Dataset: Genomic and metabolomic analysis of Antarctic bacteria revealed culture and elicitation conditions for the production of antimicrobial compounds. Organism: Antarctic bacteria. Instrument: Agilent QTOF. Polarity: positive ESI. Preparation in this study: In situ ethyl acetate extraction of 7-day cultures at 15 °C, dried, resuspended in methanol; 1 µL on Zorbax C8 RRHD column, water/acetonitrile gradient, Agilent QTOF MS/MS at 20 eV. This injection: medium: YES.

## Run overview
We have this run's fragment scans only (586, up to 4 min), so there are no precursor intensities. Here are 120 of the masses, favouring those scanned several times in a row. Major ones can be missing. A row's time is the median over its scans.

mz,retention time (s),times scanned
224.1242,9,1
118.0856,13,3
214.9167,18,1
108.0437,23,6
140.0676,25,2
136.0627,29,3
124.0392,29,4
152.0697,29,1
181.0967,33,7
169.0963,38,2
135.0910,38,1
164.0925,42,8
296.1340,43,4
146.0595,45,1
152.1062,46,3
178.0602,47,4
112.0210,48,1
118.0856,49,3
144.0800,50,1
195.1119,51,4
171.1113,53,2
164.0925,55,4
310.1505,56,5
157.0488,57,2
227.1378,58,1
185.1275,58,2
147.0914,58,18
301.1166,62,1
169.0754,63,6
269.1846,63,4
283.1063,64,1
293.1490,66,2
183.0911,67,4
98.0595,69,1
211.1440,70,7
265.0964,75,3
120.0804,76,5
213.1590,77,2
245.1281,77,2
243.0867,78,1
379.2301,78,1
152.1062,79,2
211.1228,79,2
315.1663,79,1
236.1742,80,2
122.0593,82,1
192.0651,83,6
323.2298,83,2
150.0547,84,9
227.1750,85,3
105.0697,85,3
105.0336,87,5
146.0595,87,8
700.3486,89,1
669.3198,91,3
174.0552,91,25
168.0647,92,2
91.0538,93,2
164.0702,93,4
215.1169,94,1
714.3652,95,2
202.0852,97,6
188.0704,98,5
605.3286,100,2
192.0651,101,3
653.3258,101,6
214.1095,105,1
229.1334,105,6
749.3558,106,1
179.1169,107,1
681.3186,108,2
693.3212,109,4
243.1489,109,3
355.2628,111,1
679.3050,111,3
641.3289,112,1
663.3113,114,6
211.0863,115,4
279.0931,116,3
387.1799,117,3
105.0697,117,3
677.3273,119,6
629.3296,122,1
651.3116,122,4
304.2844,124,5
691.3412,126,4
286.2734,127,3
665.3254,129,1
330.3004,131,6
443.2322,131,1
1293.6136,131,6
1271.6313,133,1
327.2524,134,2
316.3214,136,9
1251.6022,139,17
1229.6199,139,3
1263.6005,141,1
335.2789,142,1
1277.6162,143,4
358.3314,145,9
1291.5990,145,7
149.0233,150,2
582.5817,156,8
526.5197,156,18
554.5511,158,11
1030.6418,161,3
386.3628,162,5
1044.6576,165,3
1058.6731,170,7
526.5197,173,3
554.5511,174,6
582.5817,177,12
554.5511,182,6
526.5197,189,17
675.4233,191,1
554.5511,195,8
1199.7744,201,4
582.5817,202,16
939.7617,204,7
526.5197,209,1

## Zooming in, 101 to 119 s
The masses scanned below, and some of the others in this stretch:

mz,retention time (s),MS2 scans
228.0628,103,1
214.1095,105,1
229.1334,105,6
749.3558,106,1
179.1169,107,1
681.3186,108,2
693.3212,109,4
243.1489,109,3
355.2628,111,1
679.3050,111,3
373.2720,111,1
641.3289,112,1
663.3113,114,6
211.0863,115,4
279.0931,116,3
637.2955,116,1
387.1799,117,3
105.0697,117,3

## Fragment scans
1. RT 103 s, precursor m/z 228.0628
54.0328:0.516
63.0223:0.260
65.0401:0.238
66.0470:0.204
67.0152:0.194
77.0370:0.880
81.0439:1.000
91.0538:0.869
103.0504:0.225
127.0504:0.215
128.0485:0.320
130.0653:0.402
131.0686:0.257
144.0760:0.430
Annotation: Ion formula probably C11H11NNaO3+. This ion alone may not settle the call.
Peak formulas, by exact mass: 63.0223: C5H3+ (C6H8NNaO3 lost); 67.0152: C2H4NaO+ (C9H7NO2 lost); 91.0538: C7H7+ (C4H4NNaO3 lost); 128.0485: C9H6N+ (C2H5NaO3 lost); 130.0653: C9H8N+ (C2H3NaO3 lost)

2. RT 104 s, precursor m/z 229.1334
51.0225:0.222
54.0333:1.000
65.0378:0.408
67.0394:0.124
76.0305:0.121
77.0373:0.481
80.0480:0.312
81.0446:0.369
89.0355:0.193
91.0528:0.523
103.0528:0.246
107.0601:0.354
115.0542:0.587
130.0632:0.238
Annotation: Likely formula C14H16N2O ([M+H]+, ion C14H17N2O+).
Peak formulas, by exact mass: 51.0225: C4H3+ (C10H14N2O lost); 54.0333: C3H4N+ (C11H13NO lost); 65.0378: C5H5+ (C9H12N2O lost); 77.0373: C6H5+ (C8H12N2O lost); 80.0480: C5H6N+ (C9H11NO lost); 81.0446: C4H5N2+ (C10H12O lost); 91.0528: C7H7+ (C7H10N2O lost); 103.0528: C8H7+ (C6H10N2O lost); 107.0601: C6H7N2+ (C8H10O lost); 115.0542: C9H7+ (C5H10N2O lost); 130.0632: C9H8N+ (C5H9NO lost)
Possible structures for C14H16N2O [M+H]+ (probability): 14% 1-(3-cyclopropylimidazol-4-yl)-2-phenylethanol, OC(Cc1ccccc1)c1cncn1C1CC1; 86% not listed

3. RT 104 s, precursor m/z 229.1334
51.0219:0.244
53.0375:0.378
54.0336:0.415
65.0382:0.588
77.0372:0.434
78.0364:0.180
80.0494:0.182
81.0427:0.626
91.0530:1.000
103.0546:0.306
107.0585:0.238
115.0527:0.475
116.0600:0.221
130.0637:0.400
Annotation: Likely formula C14H16N2O ([M+H]+, ion C14H17N2O+).
Peak formulas, by exact mass: 51.0219: C4H3+ (C10H14N2O lost); 53.0375: C4H5+ (C10H12N2O lost); 54.0336: C3H4N+ (C11H13NO lost); 65.0382: C5H5+ (C9H12N2O lost); 77.0372: C6H5+ (C8H12N2O lost); 80.0494: C5H6N+ (C9H11NO lost); 91.0530: C7H7+ (C7H10N2O lost); 103.0546: C8H7+ (C6H10N2O lost); 107.0585: C6H7N2+ (C8H10O lost); 115.0527: C9H7+ (C5H10N2O lost); 130.0637: C9H8N+ (C5H9NO lost)
Possible structures for C14H16N2O [M+H]+ (probability): 13% 1-(3-cyclopropylimidazol-4-yl)-2-phenylethanol, OC(Cc1ccccc1)c1cncn1C1CC1; 87% not listed

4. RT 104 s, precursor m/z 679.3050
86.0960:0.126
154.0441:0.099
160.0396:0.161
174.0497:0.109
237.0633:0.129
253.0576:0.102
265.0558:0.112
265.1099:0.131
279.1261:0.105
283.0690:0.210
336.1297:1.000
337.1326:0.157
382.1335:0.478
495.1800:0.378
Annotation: Small ions: 86.0960 C5H12N+. Formula: undetermined. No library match.

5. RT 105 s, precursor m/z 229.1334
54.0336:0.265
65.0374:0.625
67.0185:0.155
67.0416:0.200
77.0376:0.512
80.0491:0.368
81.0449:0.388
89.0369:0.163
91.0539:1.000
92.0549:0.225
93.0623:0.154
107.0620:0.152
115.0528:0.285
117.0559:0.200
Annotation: Likely formula C14H16N2O ([M+H]+, ion C14H17N2O+).
Peak formulas, by exact mass: 54.0336: C3H4N+ (C11H13NO lost); 65.0374: C5H5+ (C9H12N2O lost); 67.0185: C4H3O+ (C10H14N2 lost); 77.0376: C6H5+ (C8H12N2O lost); 80.0491: C5H6N+ (C9H11NO lost); 81.0449: C4H5N2+ (C10H12O lost); 89.0369: C7H5+ (C7H12N2O lost); 91.0539: C7H7+ (C7H10N2O lost); 115.0528: C9H7+ (C5H10N2O lost)
Possible structures for C14H16N2O [M+H]+ (probability): 13% 1-(3-cyclopropylimidazol-4-yl)-2-phenylethanol, OC(Cc1ccccc1)c1cncn1C1CC1; 87% not listed

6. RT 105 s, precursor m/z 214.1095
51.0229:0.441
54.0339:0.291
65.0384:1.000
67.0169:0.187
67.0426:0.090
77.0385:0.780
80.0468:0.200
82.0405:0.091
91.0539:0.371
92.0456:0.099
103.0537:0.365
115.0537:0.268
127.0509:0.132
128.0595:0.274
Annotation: Small ions: 77.0385 C6H5+, 54.0339 C3H4N+, 51.0229 C4H3+. Formula: undetermined. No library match.

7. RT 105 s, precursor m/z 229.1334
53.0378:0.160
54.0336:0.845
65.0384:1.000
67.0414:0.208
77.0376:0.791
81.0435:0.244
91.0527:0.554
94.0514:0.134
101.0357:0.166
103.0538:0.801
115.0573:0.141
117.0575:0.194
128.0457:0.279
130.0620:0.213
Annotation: Likely formula C14H16N2O ([M+H]+, ion C14H17N2O+).
Peak formulas, by exact mass: 53.0378: C4H5+ (C10H12N2O lost); 54.0336: C3H4N+ (C11H13NO lost); 65.0384: C5H5+ (C9H12N2O lost); 77.0376: C6H5+ (C8H12N2O lost); 81.0435: C4H5N2+ (C10H12O lost); 91.0527: C7H7+ (C7H10N2O lost); 103.0538: C8H7+ (C6H10N2O lost)
Possible structures for C14H16N2O [M+H]+ (probability): 13% 1-(3-cyclopropylimidazol-4-yl)-2-phenylethanol, OC(Cc1ccccc1)c1cncn1C1CC1; 87% not listed

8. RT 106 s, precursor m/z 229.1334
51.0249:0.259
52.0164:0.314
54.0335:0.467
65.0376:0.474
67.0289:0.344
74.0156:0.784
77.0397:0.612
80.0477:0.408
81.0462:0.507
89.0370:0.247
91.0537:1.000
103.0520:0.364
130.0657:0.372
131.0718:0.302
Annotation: Ion formula probably C14H17N2O+.
Peak formulas, by exact mass: 52.0164: C3H2N+ (C11H15NO lost); 54.0335: C3H4N+ (C11H13NO lost); 65.0376: C5H5+ (C9H12N2O lost); 67.0289: C3H3N2+ (C11H14O lost); 77.0397: C6H5+ (C8H12N2O lost); 80.0477: C5H6N+ (C9H11NO lost); 89.0370: C7H5+ (C7H12N2O lost); 91.0537: C7H7+ (C7H10N2O lost); 130.0657: C9H8N+ (C5H9NO lost)

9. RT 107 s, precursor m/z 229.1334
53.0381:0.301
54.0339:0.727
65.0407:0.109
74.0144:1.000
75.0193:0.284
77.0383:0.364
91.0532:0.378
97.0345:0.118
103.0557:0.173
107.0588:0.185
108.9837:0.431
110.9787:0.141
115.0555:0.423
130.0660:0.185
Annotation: Likely formula C14H16N2O ([M+H]+, ion C14H17N2O+).
Peak formulas, by exact mass: 53.0381: C4H5+ (C10H12N2O lost); 54.0339: C3H4N+ (C11H13NO lost); 77.0383: C6H5+ (C8H12N2O lost); 91.0532: C7H7+ (C7H10N2O lost); 107.0588: C6H7N2+ (C8H10O lost); 115.0555: C9H7+ (C5H10N2O lost); 130.0660: C9H8N+ (C5H9NO lost)

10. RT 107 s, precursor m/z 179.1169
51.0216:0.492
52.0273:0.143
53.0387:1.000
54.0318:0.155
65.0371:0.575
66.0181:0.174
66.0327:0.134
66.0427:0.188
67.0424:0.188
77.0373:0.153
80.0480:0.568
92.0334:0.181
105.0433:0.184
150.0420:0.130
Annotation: The ion is C10H15N2O+.
Peak formulas, by exact mass: 51.0216: C4H3+ (C6H12N2O lost); 53.0387: C4H5+ (C6H10N2O lost); 65.0371: C5H5+ (C5H10N2O lost); 66.0327: C4H4N+ (C6H11NO lost); 77.0373: C6H5+ (C4H10N2O lost); 80.0480: C5H6N+ (C5H9NO lost); 105.0433: C6H5N2+ (C4H10O lost)

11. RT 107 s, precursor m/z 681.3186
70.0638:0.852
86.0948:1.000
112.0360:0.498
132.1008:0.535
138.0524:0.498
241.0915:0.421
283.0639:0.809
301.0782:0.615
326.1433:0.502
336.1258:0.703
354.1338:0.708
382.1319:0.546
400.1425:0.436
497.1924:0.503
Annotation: Small ions: 86.0948 C5H12N+, 70.0638 C4H8N+. Formula: undetermined. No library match.

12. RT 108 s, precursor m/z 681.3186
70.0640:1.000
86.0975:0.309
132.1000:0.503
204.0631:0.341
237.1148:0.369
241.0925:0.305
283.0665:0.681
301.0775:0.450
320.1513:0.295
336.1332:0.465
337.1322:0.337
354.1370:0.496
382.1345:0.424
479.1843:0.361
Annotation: Small ions: 86.0975 C5H12N+, 70.0640 C4H8N+. Formula: undetermined. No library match.

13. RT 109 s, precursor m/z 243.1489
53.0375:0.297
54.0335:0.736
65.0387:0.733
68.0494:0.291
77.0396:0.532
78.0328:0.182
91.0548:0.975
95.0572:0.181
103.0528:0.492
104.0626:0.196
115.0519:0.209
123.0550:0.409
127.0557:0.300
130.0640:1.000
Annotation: Likely formula C15H18N2O ([M+H]+, ion C15H19N2O+).
Peak formulas, by exact mass: 53.0375: C4H5+ (C11H14N2O lost); 54.0335: C3H4N+ (C12H15NO lost); 65.0387: C5H5+ (C10H14N2O lost); 68.0494: C4H6N+ (C11H13NO lost); 77.0396: C6H5+ (C9H14N2O lost); 78.0328: C5H4N+ (C10H15NO lost); 91.0548: C7H7+ (C8H12N2O lost); 103.0528: C8H7+ (C7H12N2O lost); 123.0550: C6H7N2O+ (C9H12 lost); 130.0640: C9H8N+ (C6H11NO lost)

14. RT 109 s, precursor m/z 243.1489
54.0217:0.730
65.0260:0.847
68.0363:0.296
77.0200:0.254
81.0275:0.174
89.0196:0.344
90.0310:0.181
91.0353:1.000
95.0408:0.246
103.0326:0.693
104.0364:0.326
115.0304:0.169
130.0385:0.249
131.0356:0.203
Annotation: Ion formula probably C15H19N2O+. This scan alone may not settle the call. Some main peaks are unassigned, so the spectrum may be mixed.

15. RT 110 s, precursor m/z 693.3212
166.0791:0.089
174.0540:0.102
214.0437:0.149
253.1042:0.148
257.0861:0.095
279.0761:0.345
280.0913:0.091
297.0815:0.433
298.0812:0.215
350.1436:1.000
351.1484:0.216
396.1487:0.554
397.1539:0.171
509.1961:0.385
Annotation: Formula: undetermined. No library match.

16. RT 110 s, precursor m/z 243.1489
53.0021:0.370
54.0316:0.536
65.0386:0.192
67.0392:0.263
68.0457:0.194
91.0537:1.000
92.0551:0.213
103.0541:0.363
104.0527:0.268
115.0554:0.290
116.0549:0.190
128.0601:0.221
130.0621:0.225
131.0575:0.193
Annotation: Ion formula probably C15H19N2O+.
Peak formulas, by exact mass: 53.0021: C3HO+ (C12H18N2 lost); 65.0386: C5H5+ (C10H14N2O lost); 91.0537: C7H7+ (C8H12N2O lost); 103.0541: C8H7+ (C7H12N2O lost); 115.0554: C9H7+ (C6H12N2O lost)

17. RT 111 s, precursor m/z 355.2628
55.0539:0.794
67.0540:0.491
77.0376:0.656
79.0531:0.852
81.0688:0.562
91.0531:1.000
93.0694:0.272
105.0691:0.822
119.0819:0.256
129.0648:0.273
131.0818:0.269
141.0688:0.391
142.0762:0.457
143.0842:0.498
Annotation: Small ions: 55.0539 C4H7+. Formula: undetermined. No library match.

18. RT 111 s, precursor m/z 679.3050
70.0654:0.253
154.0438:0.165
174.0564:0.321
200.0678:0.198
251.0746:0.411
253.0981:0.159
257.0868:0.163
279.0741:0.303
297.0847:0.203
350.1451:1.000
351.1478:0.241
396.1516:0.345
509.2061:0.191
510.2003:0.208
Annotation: Small ions: 70.0654 C4H8N+. Formula: undetermined. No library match.

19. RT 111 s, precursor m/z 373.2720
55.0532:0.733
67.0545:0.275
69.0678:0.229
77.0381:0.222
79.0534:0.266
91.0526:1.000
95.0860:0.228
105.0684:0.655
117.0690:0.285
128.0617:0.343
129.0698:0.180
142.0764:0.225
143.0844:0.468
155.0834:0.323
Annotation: Likely formula C24H36O3 ([M+H]+, ion C24H37O3+).
Peak formulas, by exact mass: 55.0532: C4H7+; 67.0545: C5H7+; 77.0381: C6H5+; 79.0534: C6H7+; 91.0526: C7H7+; 95.0860: C7H11+; 105.0684: C8H9+; 117.0690: C9H9+; 129.0698: C10H9+; 143.0844: C11H11+; 155.0834: C12H11+

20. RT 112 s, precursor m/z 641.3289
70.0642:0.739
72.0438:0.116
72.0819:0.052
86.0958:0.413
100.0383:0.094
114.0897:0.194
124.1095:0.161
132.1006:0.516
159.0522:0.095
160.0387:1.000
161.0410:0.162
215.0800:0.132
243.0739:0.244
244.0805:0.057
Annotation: Small ions: 86.0958 C5H12N+, 72.0819 C4H10N+, 72.0438 C3H6NO+, 70.0642 C4H8N+. Formula: undetermined. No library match.

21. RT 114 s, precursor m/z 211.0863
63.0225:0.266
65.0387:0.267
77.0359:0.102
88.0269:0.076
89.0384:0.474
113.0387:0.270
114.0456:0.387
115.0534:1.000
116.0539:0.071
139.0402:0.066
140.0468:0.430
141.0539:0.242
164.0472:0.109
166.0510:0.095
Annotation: Likely formula C13H10N2O ([M+H]+, ion C13H11N2O+).
Peak formulas, by exact mass: 63.0225: C5H3+ (C8H8N2O lost); 65.0387: C5H5+ (C8H6N2O lost); 89.0384: C7H5+ (C6H6N2O lost); 113.0387: C9H5+ (C4H6N2O lost); 115.0534: C9H7+ (C4H4N2O lost)

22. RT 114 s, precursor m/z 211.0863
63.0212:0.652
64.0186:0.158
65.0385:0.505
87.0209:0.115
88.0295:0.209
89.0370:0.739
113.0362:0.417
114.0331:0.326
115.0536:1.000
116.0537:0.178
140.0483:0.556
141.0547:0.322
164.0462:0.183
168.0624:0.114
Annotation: Likely formula C13H10N2O ([M+H]+, ion C13H11N2O+).
Peak formulas, by exact mass: 63.0212: C5H3+ (C8H8N2O lost); 64.0186: C4H2N+ (C9H9NO lost); 65.0385: C5H5+ (C8H6N2O lost); 89.0370: C7H5+ (C6H6N2O lost); 115.0536: C9H7+ (C4H4N2O lost); 140.0483: C10H6N+ (C3H5NO lost)

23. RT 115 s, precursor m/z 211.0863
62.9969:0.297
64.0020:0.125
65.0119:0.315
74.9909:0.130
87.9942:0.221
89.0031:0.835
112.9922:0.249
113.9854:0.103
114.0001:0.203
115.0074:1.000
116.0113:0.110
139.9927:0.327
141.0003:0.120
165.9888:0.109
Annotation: Ion formula probably C13H11N2O+. This scan alone may not settle the call. Some main peaks are unassigned, so the spectrum may be mixed.

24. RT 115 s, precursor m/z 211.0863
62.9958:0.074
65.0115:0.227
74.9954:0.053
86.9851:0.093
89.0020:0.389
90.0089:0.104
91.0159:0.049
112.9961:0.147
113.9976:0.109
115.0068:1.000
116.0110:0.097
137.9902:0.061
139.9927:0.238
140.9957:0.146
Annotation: Ion formula probably C13H11N2O+. This scan alone may not settle the call. Some main peaks are unassigned, so the spectrum may be mixed.

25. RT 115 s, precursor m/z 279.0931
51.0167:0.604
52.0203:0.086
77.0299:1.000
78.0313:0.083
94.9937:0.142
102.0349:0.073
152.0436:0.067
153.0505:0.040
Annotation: Ion formula probably C8H15N4O7+. This scan alone may not settle the call. Some main peaks are unassigned, so the spectrum may be mixed.

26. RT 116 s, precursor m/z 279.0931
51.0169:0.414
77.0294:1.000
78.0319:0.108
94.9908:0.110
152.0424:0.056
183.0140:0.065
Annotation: Ion formula probably C18H16OP+. This scan alone may not settle the call. Some main peaks are unassigned, so the spectrum may be mixed.

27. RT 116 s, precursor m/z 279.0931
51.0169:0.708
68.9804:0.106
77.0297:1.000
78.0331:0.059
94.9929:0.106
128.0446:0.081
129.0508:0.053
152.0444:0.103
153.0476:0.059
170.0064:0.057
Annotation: Ion formula probably C8H15N4O7+. This scan alone may not settle the call. Some main peaks are unassigned, so the spectrum may be mixed.

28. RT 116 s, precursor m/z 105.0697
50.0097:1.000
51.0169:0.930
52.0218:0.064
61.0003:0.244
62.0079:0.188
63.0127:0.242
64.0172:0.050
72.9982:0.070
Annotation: The ion is C8H9+. Some main peaks are unassigned, so the spectrum may be mixed.

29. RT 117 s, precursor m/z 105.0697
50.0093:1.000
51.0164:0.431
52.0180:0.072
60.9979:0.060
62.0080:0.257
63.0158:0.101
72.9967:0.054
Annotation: The ion is C8H9+. Some main peaks are unassigned, so the spectrum may be mixed.

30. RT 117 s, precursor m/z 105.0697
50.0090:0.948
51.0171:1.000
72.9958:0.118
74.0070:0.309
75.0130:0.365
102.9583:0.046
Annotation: The ion is C8H9+. Some main peaks are unassigned, so the spectrum may be mixed.

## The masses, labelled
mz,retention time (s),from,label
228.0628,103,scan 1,tentatively C11H11NNaO3+
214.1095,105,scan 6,unassigned
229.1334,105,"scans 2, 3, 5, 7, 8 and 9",probably C14H16N2O [M+H]+
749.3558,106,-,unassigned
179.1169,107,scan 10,C10H15N2O+
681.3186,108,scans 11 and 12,unassigned
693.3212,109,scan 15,unassigned
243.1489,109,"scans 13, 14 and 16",probably C15H18N2O [M+H]+
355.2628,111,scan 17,unassigned
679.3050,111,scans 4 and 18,unassigned
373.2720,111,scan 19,probably C24H36O3 [M+H]+
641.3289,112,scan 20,unassigned
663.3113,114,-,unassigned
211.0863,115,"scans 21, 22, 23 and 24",probably C13H10N2O [M+H]+
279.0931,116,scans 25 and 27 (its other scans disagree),tentatively C8H15N4O7+ (the spectrum may be mixed)
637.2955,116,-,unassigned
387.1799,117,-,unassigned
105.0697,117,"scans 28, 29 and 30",probably C8H9+ (the spectrum may be mixed)